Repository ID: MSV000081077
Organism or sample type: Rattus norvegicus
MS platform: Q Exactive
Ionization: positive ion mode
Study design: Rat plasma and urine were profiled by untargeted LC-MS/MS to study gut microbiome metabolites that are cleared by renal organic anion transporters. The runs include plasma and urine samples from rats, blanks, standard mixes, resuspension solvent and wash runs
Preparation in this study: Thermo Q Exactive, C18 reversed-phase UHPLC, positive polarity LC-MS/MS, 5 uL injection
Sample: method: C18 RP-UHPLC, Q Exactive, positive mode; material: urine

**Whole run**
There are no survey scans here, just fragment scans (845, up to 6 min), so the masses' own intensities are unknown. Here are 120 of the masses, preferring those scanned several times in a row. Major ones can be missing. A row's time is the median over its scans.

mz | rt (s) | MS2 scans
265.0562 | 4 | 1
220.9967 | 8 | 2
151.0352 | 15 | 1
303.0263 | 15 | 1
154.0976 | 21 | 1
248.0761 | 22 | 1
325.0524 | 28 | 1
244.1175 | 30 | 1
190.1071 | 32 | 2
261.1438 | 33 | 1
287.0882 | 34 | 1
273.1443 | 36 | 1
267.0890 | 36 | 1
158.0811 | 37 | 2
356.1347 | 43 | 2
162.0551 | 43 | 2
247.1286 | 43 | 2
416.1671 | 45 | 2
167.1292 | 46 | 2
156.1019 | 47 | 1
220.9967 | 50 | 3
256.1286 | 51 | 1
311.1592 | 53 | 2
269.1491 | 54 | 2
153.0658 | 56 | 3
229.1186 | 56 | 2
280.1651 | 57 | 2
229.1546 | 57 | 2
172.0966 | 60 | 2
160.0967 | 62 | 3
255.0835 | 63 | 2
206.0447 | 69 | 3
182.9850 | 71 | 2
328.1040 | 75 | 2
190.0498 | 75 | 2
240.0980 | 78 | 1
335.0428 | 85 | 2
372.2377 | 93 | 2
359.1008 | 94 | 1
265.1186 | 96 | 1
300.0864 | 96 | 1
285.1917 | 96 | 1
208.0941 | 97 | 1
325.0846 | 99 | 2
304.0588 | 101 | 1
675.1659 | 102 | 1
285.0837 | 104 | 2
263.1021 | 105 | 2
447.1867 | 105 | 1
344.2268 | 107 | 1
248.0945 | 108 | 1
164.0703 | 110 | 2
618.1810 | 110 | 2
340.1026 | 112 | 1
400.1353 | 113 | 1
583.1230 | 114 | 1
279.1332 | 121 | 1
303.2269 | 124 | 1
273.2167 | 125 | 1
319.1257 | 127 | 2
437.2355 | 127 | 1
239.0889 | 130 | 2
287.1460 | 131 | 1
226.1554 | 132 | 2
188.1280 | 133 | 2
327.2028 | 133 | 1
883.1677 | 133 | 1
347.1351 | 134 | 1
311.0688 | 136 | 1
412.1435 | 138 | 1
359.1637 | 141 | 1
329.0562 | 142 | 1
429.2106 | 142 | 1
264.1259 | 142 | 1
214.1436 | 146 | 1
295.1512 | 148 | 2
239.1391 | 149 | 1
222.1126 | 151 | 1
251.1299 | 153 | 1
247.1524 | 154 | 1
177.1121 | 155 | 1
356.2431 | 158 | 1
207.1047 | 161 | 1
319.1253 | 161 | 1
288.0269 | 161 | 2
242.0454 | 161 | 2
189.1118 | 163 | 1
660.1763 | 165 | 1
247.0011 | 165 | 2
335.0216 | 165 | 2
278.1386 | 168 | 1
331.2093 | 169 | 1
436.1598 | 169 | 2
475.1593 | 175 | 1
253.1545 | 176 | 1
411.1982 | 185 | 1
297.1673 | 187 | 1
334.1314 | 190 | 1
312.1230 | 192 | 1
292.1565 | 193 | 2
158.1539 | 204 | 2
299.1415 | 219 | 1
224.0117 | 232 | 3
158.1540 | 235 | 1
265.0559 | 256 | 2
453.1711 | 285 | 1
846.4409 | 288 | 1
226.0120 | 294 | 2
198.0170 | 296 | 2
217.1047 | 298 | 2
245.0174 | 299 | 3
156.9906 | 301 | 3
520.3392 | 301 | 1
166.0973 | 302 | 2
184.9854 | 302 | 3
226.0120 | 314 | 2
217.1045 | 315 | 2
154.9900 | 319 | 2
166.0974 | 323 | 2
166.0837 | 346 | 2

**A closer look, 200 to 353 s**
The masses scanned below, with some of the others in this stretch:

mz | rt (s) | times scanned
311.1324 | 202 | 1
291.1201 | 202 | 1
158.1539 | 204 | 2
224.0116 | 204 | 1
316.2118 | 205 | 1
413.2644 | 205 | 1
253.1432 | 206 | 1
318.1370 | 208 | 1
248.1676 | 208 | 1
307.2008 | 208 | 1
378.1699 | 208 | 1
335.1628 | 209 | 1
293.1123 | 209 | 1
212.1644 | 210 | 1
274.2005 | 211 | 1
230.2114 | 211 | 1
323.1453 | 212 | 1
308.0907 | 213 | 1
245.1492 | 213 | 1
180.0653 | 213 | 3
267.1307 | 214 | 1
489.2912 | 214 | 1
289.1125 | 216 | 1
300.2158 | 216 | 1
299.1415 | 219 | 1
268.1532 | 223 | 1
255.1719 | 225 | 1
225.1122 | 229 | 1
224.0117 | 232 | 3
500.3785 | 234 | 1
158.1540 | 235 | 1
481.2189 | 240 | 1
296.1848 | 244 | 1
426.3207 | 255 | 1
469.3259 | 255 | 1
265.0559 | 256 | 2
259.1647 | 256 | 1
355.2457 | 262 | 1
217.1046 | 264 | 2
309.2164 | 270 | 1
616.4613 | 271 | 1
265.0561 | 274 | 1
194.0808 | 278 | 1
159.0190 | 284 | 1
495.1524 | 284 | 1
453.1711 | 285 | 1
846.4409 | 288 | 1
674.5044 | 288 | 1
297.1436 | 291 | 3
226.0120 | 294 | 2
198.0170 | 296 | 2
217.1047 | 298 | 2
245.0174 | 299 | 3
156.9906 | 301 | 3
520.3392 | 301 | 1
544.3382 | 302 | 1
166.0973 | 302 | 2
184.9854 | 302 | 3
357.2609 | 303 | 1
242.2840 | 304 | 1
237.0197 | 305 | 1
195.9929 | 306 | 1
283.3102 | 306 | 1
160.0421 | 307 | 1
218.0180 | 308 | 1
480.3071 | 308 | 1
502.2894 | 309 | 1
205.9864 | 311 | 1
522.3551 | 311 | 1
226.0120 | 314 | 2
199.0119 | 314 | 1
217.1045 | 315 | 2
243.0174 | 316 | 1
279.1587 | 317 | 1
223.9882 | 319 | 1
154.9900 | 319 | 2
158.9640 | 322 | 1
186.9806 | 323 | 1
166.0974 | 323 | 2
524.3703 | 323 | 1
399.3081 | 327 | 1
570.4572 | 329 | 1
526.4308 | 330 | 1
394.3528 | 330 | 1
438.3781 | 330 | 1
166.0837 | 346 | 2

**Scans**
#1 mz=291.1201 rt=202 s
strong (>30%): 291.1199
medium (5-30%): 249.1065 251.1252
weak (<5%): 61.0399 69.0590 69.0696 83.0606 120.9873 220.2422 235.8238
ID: Ion C14H20NaO5+, likely [M+Na]+ of C14H20O5; structure open. This ion alone may not settle the call. Estimated probability 0.88.
Assigned peaks:
  291.1199 C14H20NaO5+ precursor
  69.0696 C5H9+

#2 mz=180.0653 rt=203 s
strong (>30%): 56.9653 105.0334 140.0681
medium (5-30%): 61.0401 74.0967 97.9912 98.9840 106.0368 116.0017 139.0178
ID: Ion formula C9H10NO3+; adduct and structure open. Some main peaks are unassigned, so the spectrum may be mixed.

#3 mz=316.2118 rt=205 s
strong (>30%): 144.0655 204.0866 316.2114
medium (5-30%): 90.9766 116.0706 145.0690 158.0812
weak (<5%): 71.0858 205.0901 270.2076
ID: Ion C16H30NO5+, likely [M+H]+ of C16H29NO5; structure open. Estimated probability 0.99. Class: Carboxylic acids and derivatives.
Assigned peaks:
  316.2114 C16H30NO5+ precursor
  204.0866 C8H14NO5+
  158.0812 C7H12NO3+
  144.0655 C6H10NO3+
  116.0706 C5H10NO2+
  71.0858 C5H11+

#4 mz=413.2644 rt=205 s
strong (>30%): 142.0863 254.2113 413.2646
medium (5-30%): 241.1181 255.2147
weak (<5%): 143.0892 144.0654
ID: Best ion formula, uncertain: C21H37N2O6+. This ion alone may not settle the call. Estimated probability 0.55.
Assigned peaks:
  413.2646 C21H37N2O6+ precursor
  254.2113 C15H28NO2+
  241.1181 C11H17N2O4+
  142.0863 C7H12NO2+

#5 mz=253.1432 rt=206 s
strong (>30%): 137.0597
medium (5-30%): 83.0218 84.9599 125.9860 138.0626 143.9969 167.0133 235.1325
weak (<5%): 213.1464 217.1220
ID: Best ion formula, uncertain: C14H21O4+. Estimated probability 0.76.
Assigned peaks:
  235.1325 C14H19O3+
  217.1220 C14H17O2+
  137.0597 C8H9O2+
Possible structures for C14H20O4 [M+H]+ (probability):
  ethyl 2-[(3-hydroxy-4-methoxyphenyl)methyl]butanoate, CCOC(=O)C(CC)Cc1ccc(OC)c(O)c1: 7%
  COc1cc(CCCCCCC(=O)O)ccc1O (in silico): 4%
  something else: 89%

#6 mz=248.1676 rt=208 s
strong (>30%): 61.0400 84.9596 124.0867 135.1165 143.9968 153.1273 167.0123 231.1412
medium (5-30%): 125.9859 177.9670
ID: Ion formula C12H26NO2S+; adduct and structure open. This ion alone may not settle the call. Estimated probability 0.95.
Assigned peaks:
  231.1412 C12H23O2S+
  153.1273 C10H17O+
  135.1165 C10H15+

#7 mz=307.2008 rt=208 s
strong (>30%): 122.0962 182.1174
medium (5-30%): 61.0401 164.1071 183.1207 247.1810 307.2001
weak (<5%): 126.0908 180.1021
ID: Best ion formula, uncertain: C17H27N2O3+. Estimated probability 0.51.
Assigned peaks:
  307.2001 C17H27N2O3+ precursor
  247.1810 C15H23N2O+
  182.1174 C10H16NO2+
  180.1021 C10H14NO2+
  164.1071 C10H14NO+
  126.0908 C7H12NO+
  122.0962 C8H12N+

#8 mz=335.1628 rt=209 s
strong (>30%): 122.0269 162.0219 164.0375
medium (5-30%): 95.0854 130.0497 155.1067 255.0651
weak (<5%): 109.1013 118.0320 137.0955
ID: Tentative formulas, best first: C14H27N2O5S+, score 0.71. If right, neutral C14H26N2O5S, [M+H]+. If C14H27N2O5S+: peaks explained: 164.0375 C5H10NO3S+, 162.0219 C5H8NO3S+, 155.1067 C9H15O2+, 130.0497 C5H8NO3+, 122.0269 C3H8NO2S+, 95.0854 C7H11+.

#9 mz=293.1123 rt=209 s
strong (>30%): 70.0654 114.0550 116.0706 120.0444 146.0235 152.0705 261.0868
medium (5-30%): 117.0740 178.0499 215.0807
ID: Ion C14H17N2O5+, likely [M+H]+ of C14H16N2O5; structure open. Estimated probability 0.88.
Assigned peaks:
  261.0868 C13H13N2O4+
  215.0807 C12H11N2O2+
  178.0499 C9H8NO3+
  152.0705 C8H10NO2+
  120.0444 C7H6NO+
  116.0706 C5H10NO2+
  114.0550 C5H8NO2+
  70.0654 C4H8N+

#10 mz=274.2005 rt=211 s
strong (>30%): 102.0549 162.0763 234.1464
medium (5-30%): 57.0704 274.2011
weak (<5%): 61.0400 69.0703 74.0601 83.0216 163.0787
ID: Ion C14H28NO4+, likely [M+H]+ of C14H27NO4; structure open. Estimated probability 0.87.
Assigned peaks:
  274.2011 C14H28NO4+ precursor
  162.0763 C6H12NO4+
  102.0549 C4H8NO2+
  74.0601 C3H8NO+
  69.0703 C5H9+
  57.0704 C4H9+
Possible structures for C14H27NO4 [M+H]+ (probability):
  CCCCCC(CC)NC(CCCC(=O)O)C(=O)O: 7%
  3-[2-carboxyethyl(octan-3-yl)amino]propanoic acid, CCCCCC(CC)N(CCC(=O)O)CCC(=O)O: 7%
  something else: 86%

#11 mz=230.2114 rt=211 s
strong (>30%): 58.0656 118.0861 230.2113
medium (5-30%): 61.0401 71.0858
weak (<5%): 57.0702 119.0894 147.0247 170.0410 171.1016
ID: Ion formula C13H28NO2+; adduct and structure open. Estimated probability 1.00.
Assigned peaks:
  230.2113 C13H28NO2+ precursor
  118.0861 C5H12NO2+
  71.0858 C5H11+
  58.0656 C3H8N+
  57.0702 C4H9+
Possible structures for C13H28NO2 [M]+ (probability):
  (2-methoxy-2-oxoethyl)-dimethyl-octylazanium, CCCCCCCC[N+](C)(C)CC(=O)OC: 25%
  something else: 75%

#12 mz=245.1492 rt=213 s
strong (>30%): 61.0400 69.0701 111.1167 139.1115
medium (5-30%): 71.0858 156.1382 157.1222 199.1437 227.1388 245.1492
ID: Ion formula C11H21N2O4+; adduct and structure open. Estimated probability 1.00. Class: Carboxylic acids and derivatives.
Assigned peaks:
  245.1492 C11H21N2O4+ precursor
  227.1388 C11H19N2O3+
  199.1437 C10H19N2O2+
  157.1222 C9H17O2+
  156.1382 C9H18NO+
  139.1115 C9H15O+
  111.1167 C8H15+
  71.0858 C5H11+
  69.0701 C5H9+

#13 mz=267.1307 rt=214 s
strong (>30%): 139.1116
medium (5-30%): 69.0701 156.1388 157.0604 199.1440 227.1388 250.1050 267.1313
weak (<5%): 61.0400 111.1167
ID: Tentatively 2-(carbamoylcarbamoyl)-2-ethyl-3-methylhexanoic acid, CCCC(C)C(CC)(C(=O)O)C(=O)NC(N)=O (C11H20N2O4, [M+Na]+). Estimated probability 0.61. Class: Carboxylic acids and derivatives. This ion alone may not settle the call.
Assigned peaks:
  267.1313 C11H20N2NaO4+ precursor
  250.1050 C11H17NNaO4+
  227.1388 C11H19N2O3+
  199.1440 C10H19N2O2+
  157.0604 C6H9N2O3+
  156.1388 C9H18NO+
  139.1116 C9H15O+
  111.1167 C8H15+
  69.0701 C5H9+

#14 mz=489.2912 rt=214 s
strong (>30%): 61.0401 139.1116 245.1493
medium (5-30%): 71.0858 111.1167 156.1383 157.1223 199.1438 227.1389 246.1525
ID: Appears at about the same time as scan 13, and together they fit one molecule, C11H20N2O4, as [M+Na]+ there and [2M+H]+ here. So this ion is probably C22H41N4O8+.
Assigned peaks:
  245.1493 C11H21N2O4+
  227.1389 C11H19N2O3+
  199.1438 C10H19N2O2+
  157.1223 C9H17O2+
  156.1383 C9H18NO+
  139.1116 C9H15O+
  111.1167 C8H15+
  71.0858 C5H11+

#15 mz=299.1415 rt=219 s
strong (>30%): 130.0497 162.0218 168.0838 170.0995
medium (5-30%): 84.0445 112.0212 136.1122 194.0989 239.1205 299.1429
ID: Best ion formula, uncertain: C14H21N2O5+. What was isolated is the M+2 isotope of that ion.

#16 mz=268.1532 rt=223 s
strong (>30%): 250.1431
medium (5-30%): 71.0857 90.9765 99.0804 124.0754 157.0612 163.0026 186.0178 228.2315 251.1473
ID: Best ion formula, uncertain: C14H22NO4+. This scan alone may not settle the call. Estimated probability 0.79.
Assigned peaks:
  250.1431 C14H20NO3+
  124.0754 C7H10NO+
  99.0804 C6H11O+
  71.0857 C5H11+

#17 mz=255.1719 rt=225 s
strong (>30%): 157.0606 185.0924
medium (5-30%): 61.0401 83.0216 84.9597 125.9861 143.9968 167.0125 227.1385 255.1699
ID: By mass alone: 157.0606 C6H9N2O3+.

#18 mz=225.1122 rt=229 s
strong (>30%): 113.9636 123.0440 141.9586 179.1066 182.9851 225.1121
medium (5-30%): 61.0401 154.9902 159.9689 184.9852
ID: Ion C12H17O4+, likely [M+H]+ of C12H16O4; structure open. Some main peaks are unassigned, so the spectrum may be mixed.

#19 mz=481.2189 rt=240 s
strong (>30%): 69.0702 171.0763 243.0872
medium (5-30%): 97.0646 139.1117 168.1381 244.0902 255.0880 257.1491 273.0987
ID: By mass alone: 171.0763 C7H11N2O3+, 168.1381 C10H18NO+, 139.1117 C9H15O+, 97.0646 C6H9O+, 69.0702 C5H9+. Tentative formulas, best first: C24H29N6O5+, score 0.11.

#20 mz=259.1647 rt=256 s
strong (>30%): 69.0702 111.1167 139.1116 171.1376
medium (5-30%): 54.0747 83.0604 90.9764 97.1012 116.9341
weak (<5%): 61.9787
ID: Best ion formula, uncertain: C12H23N2O4+. Estimated probability 0.53.
Assigned peaks:
  171.1376 C10H19O2+
  139.1116 C9H15O+
  111.1167 C8H15+
  97.1012 C7H13+
  83.0604 C4H7N2+
  69.0702 C5H9+

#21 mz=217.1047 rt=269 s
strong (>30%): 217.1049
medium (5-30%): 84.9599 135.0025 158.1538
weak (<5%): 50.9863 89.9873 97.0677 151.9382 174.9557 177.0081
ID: Reads as inorganic or metal-containing ion. This scan alone may not settle the call. Estimated probability 0.78.

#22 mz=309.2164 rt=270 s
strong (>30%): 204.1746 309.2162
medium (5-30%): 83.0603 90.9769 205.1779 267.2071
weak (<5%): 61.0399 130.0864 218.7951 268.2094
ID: Precursor loses C2H2O to 267.2071. By mass alone: 130.0864 C6H12NO2+, 83.0603 C4H7N2+. Tentative formulas, best first: C17H29N2O3+, score 0.46.

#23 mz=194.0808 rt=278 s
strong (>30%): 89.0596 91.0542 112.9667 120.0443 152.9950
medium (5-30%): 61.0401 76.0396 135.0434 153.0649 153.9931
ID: Ion C10H12NO3+, likely [M+H]+ of C10H11NO3; structure open. Estimated probability 0.87.
Assigned peaks:
  135.0434 C8H7O2+
  120.0443 C7H6NO+
  91.0542 C7H7+
  89.0596 C4H9O2+
  76.0396 C2H6NO2+
Possible structures for C10H11NO3 [M+H]+ (probability):
  Phenylacetylglycine, O=C(O)CNC(=O)Cc1ccccc1: 39%
  N-acetyl-alpha-phenylglycine, CC(=O)NC(C(=O)O)c1ccccc1: 5%
  something else: 56%

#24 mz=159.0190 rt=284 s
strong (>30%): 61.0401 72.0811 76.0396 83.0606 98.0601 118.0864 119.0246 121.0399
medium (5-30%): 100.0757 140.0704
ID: By mass alone: 76.0396 C2H6NO2+.

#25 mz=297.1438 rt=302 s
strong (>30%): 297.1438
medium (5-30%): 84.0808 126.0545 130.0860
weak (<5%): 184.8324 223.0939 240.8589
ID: Ion C14H21N2O5+, likely [M+H]+ of C14H20N2O5; structure open. Estimated probability 0.86. Class: Carboxylic acids and derivatives.
Assigned peaks:
  297.1438 C14H21N2O5+ precursor
  130.0860 C6H12NO2+
  126.0545 C6H8NO2+
  84.0808 C5H10N+
Possible structures (probability):
  CC(=O)NC(CCCCn1ccc(=O)c(O)c1C)C(=O)O as [M+H]+ (in silico): 7%
  CC(=O)NC(CCCCn1cc(O)c(=O)cc1C)C(=O)O as [M+H]+ (in silico): 6%
  CC(=O)NC(CCCC[n+]1cc(O)cc(CO)c1)C(=O)O as [M]+: 5%
  something else: 82%

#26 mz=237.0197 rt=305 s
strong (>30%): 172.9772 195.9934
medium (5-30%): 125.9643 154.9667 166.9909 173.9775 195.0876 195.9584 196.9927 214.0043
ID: Reads as inorganic or metal-containing ion. Estimated probability 0.80.

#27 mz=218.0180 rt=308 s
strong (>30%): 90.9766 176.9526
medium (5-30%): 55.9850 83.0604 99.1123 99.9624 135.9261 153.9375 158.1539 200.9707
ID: Reads as inorganic or metal-containing ion. Estimated probability 0.80.

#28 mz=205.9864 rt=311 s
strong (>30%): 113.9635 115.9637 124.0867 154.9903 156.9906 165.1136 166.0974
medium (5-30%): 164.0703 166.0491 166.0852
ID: Unknown.

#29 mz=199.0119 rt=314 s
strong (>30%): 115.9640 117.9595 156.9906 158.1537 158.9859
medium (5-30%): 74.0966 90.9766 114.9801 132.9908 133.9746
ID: No annotation.

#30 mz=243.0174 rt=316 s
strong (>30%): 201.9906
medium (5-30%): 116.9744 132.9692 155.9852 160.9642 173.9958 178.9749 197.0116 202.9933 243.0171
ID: Reads as inorganic or metal-containing ion. Estimated probability 0.80.

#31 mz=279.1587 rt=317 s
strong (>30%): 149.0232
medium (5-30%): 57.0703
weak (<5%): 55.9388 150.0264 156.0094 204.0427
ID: Ion C16H23O4+, likely [M+H]+ of C16H22O4; structure open. Estimated probability 0.99. Class: Benzene and substituted derivatives.
Assigned peaks:
  149.0232 C8H5O3+
  57.0703 C4H9+

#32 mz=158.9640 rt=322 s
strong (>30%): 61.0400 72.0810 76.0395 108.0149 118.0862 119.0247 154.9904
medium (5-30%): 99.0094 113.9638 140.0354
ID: Unknown.

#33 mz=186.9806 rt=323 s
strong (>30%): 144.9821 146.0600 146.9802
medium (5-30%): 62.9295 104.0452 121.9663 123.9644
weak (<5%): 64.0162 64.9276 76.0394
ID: Reads as inorganic or metal-containing ion. Estimated probability 0.80.

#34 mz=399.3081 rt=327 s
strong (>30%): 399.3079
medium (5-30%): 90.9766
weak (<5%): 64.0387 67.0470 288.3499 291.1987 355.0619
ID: Ion formula C21H44NaO5+; adduct and structure open. This ion alone may not settle the call.

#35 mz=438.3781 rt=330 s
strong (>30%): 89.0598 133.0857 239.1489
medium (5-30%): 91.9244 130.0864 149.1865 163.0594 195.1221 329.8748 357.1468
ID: Ion C23H52NO6+, likely [M+NH4]+ of C23H48O6; structure open. Estimated probability 0.87. Class: Organooxygen compounds.
Assigned peaks:
  239.1489 C10H23O6+
  195.1221 C8H19O5+
  163.0594 C6H11O5+
Possible structures for C23H48O6 [M+NH4]+ (probability):
  2-[2-[2-[2-(2-tridecoxyethoxy)ethoxy]ethoxy]ethoxy]ethanol, CCCCCCCCCCCCCOCCOCCOCCOCCOCCO: 13%
  CCCCCCCCCCCC(C)OCCOCCOCCOCCOCCO (in silico): 8%
  CCCCCCCC(CCCCC)OCCOCCOCCOCCOCCO: 3%
  something else: 76%

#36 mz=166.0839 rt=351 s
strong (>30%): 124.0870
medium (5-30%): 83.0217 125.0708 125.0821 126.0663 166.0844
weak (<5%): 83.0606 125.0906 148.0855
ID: By mass alone: 126.0663 C5H8N3O+, 125.0821 C5H9N4+, 125.0708 C6H9N2O+, 124.0870 C6H10N3+.

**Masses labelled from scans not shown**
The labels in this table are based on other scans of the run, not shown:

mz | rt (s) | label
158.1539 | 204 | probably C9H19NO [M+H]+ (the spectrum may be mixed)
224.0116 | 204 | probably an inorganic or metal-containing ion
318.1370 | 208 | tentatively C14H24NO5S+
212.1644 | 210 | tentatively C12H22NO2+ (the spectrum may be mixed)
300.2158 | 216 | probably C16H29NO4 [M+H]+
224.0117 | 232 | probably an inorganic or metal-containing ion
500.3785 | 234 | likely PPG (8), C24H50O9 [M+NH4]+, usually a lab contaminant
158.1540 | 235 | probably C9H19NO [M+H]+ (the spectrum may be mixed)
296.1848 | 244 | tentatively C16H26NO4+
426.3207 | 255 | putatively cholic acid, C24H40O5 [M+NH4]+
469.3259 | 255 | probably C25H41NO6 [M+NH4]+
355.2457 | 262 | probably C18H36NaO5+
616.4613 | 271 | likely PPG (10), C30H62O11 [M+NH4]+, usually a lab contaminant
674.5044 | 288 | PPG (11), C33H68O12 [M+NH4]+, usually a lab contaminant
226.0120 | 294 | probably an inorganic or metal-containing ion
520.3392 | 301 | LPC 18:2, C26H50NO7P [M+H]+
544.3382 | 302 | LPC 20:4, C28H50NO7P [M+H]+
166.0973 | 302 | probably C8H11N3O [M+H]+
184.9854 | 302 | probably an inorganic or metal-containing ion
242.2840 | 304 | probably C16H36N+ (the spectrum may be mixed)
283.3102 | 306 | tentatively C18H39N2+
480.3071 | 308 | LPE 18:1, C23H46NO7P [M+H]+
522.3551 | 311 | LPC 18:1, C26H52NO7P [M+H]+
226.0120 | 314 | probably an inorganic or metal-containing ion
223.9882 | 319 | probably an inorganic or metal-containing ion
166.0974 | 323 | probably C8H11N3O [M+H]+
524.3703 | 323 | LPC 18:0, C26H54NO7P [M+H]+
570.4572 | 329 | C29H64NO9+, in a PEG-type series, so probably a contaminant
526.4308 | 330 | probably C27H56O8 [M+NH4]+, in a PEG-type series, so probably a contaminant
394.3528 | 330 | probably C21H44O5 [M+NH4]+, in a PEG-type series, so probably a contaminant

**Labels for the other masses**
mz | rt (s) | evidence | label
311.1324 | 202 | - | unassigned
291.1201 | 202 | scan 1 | probably C14H20O5 [M+Na]+
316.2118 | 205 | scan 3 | probably C16H29NO5 [M+H]+
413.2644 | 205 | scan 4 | tentatively C21H37N2O6+
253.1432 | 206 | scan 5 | tentatively C14H21O4+
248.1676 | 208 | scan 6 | probably C12H26NO2S+
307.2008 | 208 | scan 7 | tentatively C17H27N2O3+
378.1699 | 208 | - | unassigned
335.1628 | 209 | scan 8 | unassigned
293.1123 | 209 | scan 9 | probably C14H16N2O5 [M+H]+
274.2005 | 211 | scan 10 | probably C14H27NO4 [M+H]+
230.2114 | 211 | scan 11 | C13H28NO2+
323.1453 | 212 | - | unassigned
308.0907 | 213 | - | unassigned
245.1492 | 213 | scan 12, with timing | probably [M+H]+ of the molecule that gives 267.1307 (C11H20N2O4)
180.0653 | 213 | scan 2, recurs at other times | probably C9H10NO3+ (the spectrum may be mixed) (perhaps background, or a peak's tail)
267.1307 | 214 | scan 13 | tentatively 2-(carbamoylcarbamoyl)-2-ethyl-3-methylhexanoic acid, C11H20N2O4 [M+Na]+
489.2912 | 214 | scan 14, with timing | probably [2M+H]+ of the molecule that gives 267.1307 (C11H20N2O4)
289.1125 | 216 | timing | probably [M+2Na-H]+ of the molecule that gives 267.1307 (C11H20N2O4)
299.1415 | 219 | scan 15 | perhaps an isotope peak of C14H21N2O5+
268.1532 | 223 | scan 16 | tentatively C14H22NO4+
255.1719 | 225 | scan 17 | unassigned
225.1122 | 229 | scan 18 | probably C12H16O4 [M+H]+ (the spectrum may be mixed)
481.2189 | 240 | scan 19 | unassigned
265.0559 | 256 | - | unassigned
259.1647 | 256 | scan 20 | tentatively C12H23N2O4+
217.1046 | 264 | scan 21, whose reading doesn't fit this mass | unassigned
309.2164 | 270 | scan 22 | unassigned
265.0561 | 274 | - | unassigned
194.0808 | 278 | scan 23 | probably C10H11NO3 [M+H]+
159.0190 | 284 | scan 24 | unassigned
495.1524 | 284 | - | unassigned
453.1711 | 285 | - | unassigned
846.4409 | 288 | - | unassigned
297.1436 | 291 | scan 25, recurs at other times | probably C14H20N2O5 [M+H]+ (perhaps background, or a peak's tail)
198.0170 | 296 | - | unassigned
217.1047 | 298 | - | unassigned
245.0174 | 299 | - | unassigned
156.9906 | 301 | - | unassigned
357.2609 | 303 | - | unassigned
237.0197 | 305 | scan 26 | probably an inorganic or metal-containing ion
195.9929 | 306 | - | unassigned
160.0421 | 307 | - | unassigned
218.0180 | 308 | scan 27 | probably an inorganic or metal-containing ion
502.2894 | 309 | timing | probably [M+Na]+ of the molecule that gives 480.3071 (LPE 18:1)
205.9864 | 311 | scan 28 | unassigned
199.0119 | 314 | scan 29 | unassigned
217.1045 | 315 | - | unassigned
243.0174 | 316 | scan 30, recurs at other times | probably an inorganic or metal-containing ion (perhaps background, or a peak's tail)
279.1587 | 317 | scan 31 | probably C16H22O4 [M+H]+
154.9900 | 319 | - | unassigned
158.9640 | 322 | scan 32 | unassigned
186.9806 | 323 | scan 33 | probably an inorganic or metal-containing ion
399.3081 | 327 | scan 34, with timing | probably [M+Na]+ of the molecule that gives 394.3528 (C21H44O5), in a PEG-type series, so probably a contaminant
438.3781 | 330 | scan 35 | probably C23H48O6 [M+NH4]+, in a PEG-type series, so probably a contaminant
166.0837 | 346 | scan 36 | unassigned

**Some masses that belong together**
- At 214 s, 4 masses probably come from one molecule, tentatively 2-(carbamoylcarbamoyl)-2-ethyl-3-methylhexanoic acid (C11H20N2O4): 267.1307 [M+Na]+, 245.1492 [M+H]+, 289.1125 [M+2Na-H]+ and 489.2912 [2M+H]+.
- At 308 s, 2 masses probably come from one molecule, LPE 18:1 (C23H46NO7P): 480.3071 [M+H]+ and 502.2894 [M+Na]+.
- At 330 s, 2 masses probably come from one molecule, C21H44O5, in a PEG-type series, so probably a contaminant: 394.3528 [M+NH4]+ and 399.3081 [M+Na]+.